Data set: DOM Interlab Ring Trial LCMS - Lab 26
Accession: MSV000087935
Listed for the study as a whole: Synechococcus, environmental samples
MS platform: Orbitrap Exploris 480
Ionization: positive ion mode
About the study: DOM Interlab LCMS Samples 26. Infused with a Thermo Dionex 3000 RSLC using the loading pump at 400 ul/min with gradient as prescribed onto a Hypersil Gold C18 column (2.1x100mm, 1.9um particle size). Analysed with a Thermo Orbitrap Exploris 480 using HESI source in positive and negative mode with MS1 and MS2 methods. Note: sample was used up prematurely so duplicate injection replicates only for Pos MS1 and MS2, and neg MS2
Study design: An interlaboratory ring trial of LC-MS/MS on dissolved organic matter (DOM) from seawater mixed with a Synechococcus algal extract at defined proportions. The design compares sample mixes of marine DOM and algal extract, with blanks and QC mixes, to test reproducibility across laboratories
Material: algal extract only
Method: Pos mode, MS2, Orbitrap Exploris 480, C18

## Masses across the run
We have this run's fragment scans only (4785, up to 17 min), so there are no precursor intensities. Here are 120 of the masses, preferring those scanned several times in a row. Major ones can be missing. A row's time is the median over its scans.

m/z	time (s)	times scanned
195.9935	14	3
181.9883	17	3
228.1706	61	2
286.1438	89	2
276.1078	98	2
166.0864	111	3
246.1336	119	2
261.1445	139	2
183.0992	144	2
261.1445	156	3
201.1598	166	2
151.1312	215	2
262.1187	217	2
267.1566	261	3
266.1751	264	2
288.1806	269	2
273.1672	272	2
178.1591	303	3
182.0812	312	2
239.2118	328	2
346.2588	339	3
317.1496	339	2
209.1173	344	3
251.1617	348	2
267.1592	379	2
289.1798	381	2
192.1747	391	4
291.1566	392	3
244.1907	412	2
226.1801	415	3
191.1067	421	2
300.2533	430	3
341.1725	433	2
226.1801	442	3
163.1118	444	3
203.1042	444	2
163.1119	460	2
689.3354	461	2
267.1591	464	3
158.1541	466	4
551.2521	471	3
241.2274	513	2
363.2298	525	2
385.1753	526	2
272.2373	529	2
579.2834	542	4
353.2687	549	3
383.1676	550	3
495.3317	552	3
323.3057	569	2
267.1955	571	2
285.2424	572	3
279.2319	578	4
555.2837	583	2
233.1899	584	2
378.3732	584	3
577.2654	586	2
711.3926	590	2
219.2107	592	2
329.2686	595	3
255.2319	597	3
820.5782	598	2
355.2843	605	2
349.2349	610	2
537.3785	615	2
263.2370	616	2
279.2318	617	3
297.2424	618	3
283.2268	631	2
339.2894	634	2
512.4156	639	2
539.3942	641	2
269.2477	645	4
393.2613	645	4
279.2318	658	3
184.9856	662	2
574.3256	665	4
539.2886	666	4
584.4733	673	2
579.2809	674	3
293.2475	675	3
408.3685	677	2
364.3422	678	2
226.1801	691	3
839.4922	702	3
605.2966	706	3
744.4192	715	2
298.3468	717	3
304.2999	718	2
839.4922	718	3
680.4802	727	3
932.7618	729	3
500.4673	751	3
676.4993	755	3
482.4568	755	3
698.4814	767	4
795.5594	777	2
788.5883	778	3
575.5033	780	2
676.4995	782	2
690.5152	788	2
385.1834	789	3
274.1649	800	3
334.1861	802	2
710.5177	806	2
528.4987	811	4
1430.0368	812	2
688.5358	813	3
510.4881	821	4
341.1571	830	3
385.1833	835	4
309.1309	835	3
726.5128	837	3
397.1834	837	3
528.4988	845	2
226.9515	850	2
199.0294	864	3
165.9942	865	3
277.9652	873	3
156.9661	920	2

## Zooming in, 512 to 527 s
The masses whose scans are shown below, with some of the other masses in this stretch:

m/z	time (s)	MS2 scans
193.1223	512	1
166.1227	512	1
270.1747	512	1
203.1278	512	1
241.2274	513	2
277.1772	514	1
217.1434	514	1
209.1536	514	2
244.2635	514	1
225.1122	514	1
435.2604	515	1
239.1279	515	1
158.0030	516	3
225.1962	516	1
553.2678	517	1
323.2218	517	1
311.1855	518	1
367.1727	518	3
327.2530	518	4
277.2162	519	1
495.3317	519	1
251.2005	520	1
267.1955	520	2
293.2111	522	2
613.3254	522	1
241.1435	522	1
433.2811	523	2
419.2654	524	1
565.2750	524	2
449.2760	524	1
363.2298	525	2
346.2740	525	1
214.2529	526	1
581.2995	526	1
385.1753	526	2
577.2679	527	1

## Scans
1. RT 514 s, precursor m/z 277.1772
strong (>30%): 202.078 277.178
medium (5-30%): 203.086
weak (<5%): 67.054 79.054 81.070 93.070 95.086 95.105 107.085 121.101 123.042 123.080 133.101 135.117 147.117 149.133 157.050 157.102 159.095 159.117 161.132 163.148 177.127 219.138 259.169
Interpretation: The ion is C15H26NaO3+. Another ion of the same compound would help confirm this.

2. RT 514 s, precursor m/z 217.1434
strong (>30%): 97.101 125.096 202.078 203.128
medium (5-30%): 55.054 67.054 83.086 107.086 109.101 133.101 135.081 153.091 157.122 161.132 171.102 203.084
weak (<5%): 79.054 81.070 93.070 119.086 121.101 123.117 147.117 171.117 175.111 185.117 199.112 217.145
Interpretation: Ion C11H21O4+, likely [M+H]+ of C11H20O4; structure open. Estimated probability 0.89.
Chance of each structure for C11H20O4 [M+H]+:
- Dimethyl azelate, COC(=O)CCCCCCCC(=O)OC (25%)
- 10-Methoxy-10-oxodecanoic acid, COC(=O)CCCCCCCCC(=O)O (14%)
- Undecanedioic acid, O=C(O)CCCCCCCCCC(=O)O (7%)
- other (54%)
Annotated peaks:
- 55.054 = C4H7+
- 67.054 = C5H7+
- 81.070 = C6H9+
- 83.086 = C6H11+
- 93.070 = C7H9+
- 97.101 = C7H13+
- 107.086 = C8H11+
- 109.101 = C8H13+
- 119.086 = C9H11+
- 123.117 = C9H15+
- 125.096 = C8H13O+
- 133.101 = C10H13+
- 135.081 = C9H11O+
- 153.091 = C9H13O2+
- 157.122 = C9H17O2+
- 171.102 = C9H15O3+
- 203.128 = C10H19O4+
- 217.145 = C11H21O4+ precursor

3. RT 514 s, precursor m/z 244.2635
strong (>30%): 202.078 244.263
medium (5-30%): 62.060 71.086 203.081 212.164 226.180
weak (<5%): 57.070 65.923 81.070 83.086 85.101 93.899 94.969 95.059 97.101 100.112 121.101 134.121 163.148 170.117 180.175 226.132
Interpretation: Best ion formula, uncertain: C15H34NO+. This spectrum alone may not be enough to confirm it.

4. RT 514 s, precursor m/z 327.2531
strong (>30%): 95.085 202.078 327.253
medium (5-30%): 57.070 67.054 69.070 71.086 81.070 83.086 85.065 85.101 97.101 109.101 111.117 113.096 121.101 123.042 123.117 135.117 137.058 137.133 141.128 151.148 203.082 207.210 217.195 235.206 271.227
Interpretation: Ion C19H35O4+, likely [M+H]+ of C19H34O4; structure open. Estimated probability 0.80.
Annotated peaks:
- 57.070 = C4H9+
- 67.054 = C5H7+
- 69.070 = C5H9+
- 71.086 = C5H11+
- 81.070 = C6H9+
- 83.086 = C6H11+
- 85.065 = C5H9O+
- 85.101 = C6H13+
- 95.085 = C7H11+
- 97.101 = C7H13+
- 109.101 = C8H13+
- 111.117 = C8H15+
- 113.096 = C7H13O+
- 121.101 = C9H13+
- 123.117 = C9H15+
- 135.117 = C10H15+
- 137.133 = C10H17+
- 141.128 = C9H17O+
- 151.148 = C11H19+
- 207.210 = C15H27+
- 217.195 = C16H25+
- 235.206 = C16H27O+
- 271.227 = C16H31O3+
- 327.253 = C19H35O4+ precursor

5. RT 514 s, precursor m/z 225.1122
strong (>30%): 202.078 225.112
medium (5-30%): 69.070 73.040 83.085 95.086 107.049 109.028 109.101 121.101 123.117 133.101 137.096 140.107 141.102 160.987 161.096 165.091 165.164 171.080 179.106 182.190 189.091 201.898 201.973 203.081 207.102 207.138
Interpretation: Ion C12H17O4+, likely [M+H]+ of C12H16O4; structure open.

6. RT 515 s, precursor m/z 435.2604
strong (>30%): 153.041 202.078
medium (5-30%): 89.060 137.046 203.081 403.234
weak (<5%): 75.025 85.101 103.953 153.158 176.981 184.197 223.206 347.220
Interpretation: Low-mass fragments fit 89.060 C4H9O2+. Formula candidates: C22H35N4O5+ 0.29.

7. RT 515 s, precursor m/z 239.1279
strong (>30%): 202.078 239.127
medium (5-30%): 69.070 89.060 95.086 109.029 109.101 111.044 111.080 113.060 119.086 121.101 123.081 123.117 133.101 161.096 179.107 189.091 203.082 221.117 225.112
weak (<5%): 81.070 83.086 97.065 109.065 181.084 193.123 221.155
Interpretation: Ion C13H19O4+, likely [M+H]+ of C13H18O4; structure open.

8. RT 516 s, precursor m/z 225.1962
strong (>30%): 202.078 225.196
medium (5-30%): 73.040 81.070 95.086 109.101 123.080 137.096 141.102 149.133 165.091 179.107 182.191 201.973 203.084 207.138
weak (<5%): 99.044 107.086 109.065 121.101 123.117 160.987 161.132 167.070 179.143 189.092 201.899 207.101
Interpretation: Best ion formula, uncertain: C13H25N2O+.

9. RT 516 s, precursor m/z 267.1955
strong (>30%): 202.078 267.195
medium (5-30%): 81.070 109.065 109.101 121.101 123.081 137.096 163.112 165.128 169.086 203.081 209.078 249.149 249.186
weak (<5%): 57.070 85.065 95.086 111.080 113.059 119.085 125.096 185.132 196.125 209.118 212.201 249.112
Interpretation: Ion C16H27O3+, likely [M+H]+ of C16H26O3; structure open.

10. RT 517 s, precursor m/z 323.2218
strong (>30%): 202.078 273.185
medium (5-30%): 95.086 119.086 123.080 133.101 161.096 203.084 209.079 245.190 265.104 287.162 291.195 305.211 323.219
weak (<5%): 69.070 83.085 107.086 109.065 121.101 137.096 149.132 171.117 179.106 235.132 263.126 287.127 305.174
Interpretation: Best ion formula, uncertain: C19H31O4+. This scan alone may not settle the call.

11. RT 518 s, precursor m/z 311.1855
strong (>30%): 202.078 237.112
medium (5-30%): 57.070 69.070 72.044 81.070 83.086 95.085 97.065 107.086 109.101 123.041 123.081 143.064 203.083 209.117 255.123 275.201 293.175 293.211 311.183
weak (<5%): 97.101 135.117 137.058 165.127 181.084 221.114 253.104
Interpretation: The ion is C17H27O5+. This scan alone may not settle the call.

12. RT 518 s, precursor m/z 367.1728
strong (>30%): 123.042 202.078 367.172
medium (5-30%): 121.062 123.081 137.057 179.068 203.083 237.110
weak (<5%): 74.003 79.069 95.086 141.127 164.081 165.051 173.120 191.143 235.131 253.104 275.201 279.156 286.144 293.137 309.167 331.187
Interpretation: Best ion formula, uncertain: C17H28NaO7+. This scan alone may not settle the call.

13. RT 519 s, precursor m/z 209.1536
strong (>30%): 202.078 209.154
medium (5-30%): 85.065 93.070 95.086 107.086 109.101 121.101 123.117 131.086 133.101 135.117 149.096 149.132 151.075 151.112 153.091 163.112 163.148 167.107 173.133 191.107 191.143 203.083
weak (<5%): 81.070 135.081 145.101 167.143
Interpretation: Ion C13H21O2+, likely [M+H]+ of C13H20O2; structure open.

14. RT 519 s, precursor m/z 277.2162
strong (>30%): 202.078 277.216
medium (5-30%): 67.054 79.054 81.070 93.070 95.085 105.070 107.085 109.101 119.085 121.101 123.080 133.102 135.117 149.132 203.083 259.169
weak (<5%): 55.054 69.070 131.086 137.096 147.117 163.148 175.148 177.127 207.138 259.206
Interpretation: The ion is C18H29O2+.

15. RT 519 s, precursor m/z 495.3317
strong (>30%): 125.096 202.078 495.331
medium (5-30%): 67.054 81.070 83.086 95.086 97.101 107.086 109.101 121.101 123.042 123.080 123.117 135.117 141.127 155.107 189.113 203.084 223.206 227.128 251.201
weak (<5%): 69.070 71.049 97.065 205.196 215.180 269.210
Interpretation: Formula candidates: C28H47O7+ 0.84. Under C28H47O7+: assigned product ions: 269.210 C16H29O3+, 251.201 C16H27O2+, 227.128 C12H19O4+, 223.206 C15H27O+, 215.180 C16H23+, 205.196 C15H25+, 189.113 C9H17O4+, 155.107 C9H15O2+, 141.127 C9H17O+, 135.117 C10H15+, 125.096 C8H13O+, 123.117 C9H15+, 123.080 C8H11O+, 121.101 C9H13+, 109.101 C8H13+, 107.086 C8H11+, 97.101 C7H13+, 97.065 C6H9O+, 95.086 C7H11+, 83.086 C6H11+, 81.070 C6H9+, 67.054 C5H7+.

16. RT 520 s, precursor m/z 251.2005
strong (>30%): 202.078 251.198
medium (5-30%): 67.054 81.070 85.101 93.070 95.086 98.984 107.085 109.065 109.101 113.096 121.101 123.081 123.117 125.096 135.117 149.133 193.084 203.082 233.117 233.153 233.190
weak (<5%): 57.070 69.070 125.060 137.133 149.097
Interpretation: Ion C16H27O2+, likely [M+H]+ of C16H26O2; structure open.

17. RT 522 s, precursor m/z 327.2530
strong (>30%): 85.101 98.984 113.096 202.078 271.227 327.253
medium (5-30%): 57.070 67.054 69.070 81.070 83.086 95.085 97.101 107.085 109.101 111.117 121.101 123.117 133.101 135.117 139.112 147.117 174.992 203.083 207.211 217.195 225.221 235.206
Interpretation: Ion C19H35O4+, likely [M+H]+ of C19H34O4; structure open. Estimated probability 0.78.
Annotated peaks:
- 57.070 = C4H9+
- 67.054 = C5H7+
- 69.070 = C5H9+
- 81.070 = C6H9+
- 83.086 = C6H11+
- 85.101 = C6H13+
- 95.085 = C7H11+
- 97.101 = C7H13+
- 107.085 = C8H11+
- 109.101 = C8H13+
- 111.117 = C8H15+
- 113.096 = C7H13O+
- 121.101 = C9H13+
- 123.117 = C9H15+
- 133.101 = C10H13+
- 135.117 = C10H15+
- 139.112 = C9H15O+
- 147.117 = C11H15+
- 207.211 = C15H27+
- 217.195 = C16H25+
- 225.221 = C15H29O+
- 235.206 = C16H27O+
- 271.227 = C16H31O3+
- 327.253 = C19H35O4+ precursor

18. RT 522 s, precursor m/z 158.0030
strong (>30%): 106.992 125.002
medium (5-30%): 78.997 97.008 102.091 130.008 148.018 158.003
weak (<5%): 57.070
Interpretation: Mass differences fit CO to 130.008.

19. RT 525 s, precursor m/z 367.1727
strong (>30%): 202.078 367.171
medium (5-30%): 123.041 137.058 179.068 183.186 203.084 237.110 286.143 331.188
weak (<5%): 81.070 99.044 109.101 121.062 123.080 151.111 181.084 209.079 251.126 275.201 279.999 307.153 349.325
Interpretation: Best ion formula, uncertain: C17H28NaO7+. This scan alone may not settle the call.

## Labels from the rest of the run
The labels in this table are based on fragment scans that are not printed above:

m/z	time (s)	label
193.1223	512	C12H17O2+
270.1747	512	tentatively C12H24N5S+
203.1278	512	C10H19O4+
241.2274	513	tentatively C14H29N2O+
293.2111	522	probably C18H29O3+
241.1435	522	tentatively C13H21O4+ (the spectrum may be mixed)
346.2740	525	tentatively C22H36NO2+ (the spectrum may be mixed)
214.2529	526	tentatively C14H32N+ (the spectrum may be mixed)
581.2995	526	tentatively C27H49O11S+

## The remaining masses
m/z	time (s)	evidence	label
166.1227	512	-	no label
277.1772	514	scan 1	probably C15H26NaO3+
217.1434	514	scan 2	probably C11H20O4 [M+H]+
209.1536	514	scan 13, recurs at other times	probably C13H20O2 [M+H]+ (perhaps background, or a peak's tail)
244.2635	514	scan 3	tentatively C15H34NO+
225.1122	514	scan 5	probably C12H16O4 [M+H]+
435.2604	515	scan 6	no label
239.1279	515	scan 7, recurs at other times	probably C13H18O4 [M+H]+ (perhaps background, or a peak's tail)
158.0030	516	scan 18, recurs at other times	no label (perhaps background, or a peak's tail)
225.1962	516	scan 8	tentatively C13H25N2O+
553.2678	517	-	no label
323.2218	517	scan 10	tentatively C19H31O4+
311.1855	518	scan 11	probably C17H27O5+
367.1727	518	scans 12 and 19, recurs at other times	tentatively C17H28NaO7+ (perhaps background, or a peak's tail)
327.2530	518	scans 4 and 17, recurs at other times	probably C19H34O4 [M+H]+ (perhaps background, or a peak's tail)
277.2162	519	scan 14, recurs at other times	probably C18H29O2+ (perhaps background, or a peak's tail)
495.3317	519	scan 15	no label
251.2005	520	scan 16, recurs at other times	probably C16H26O2 [M+H]+ (perhaps background, or a peak's tail)
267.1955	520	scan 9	probably C16H26O3 [M+H]+
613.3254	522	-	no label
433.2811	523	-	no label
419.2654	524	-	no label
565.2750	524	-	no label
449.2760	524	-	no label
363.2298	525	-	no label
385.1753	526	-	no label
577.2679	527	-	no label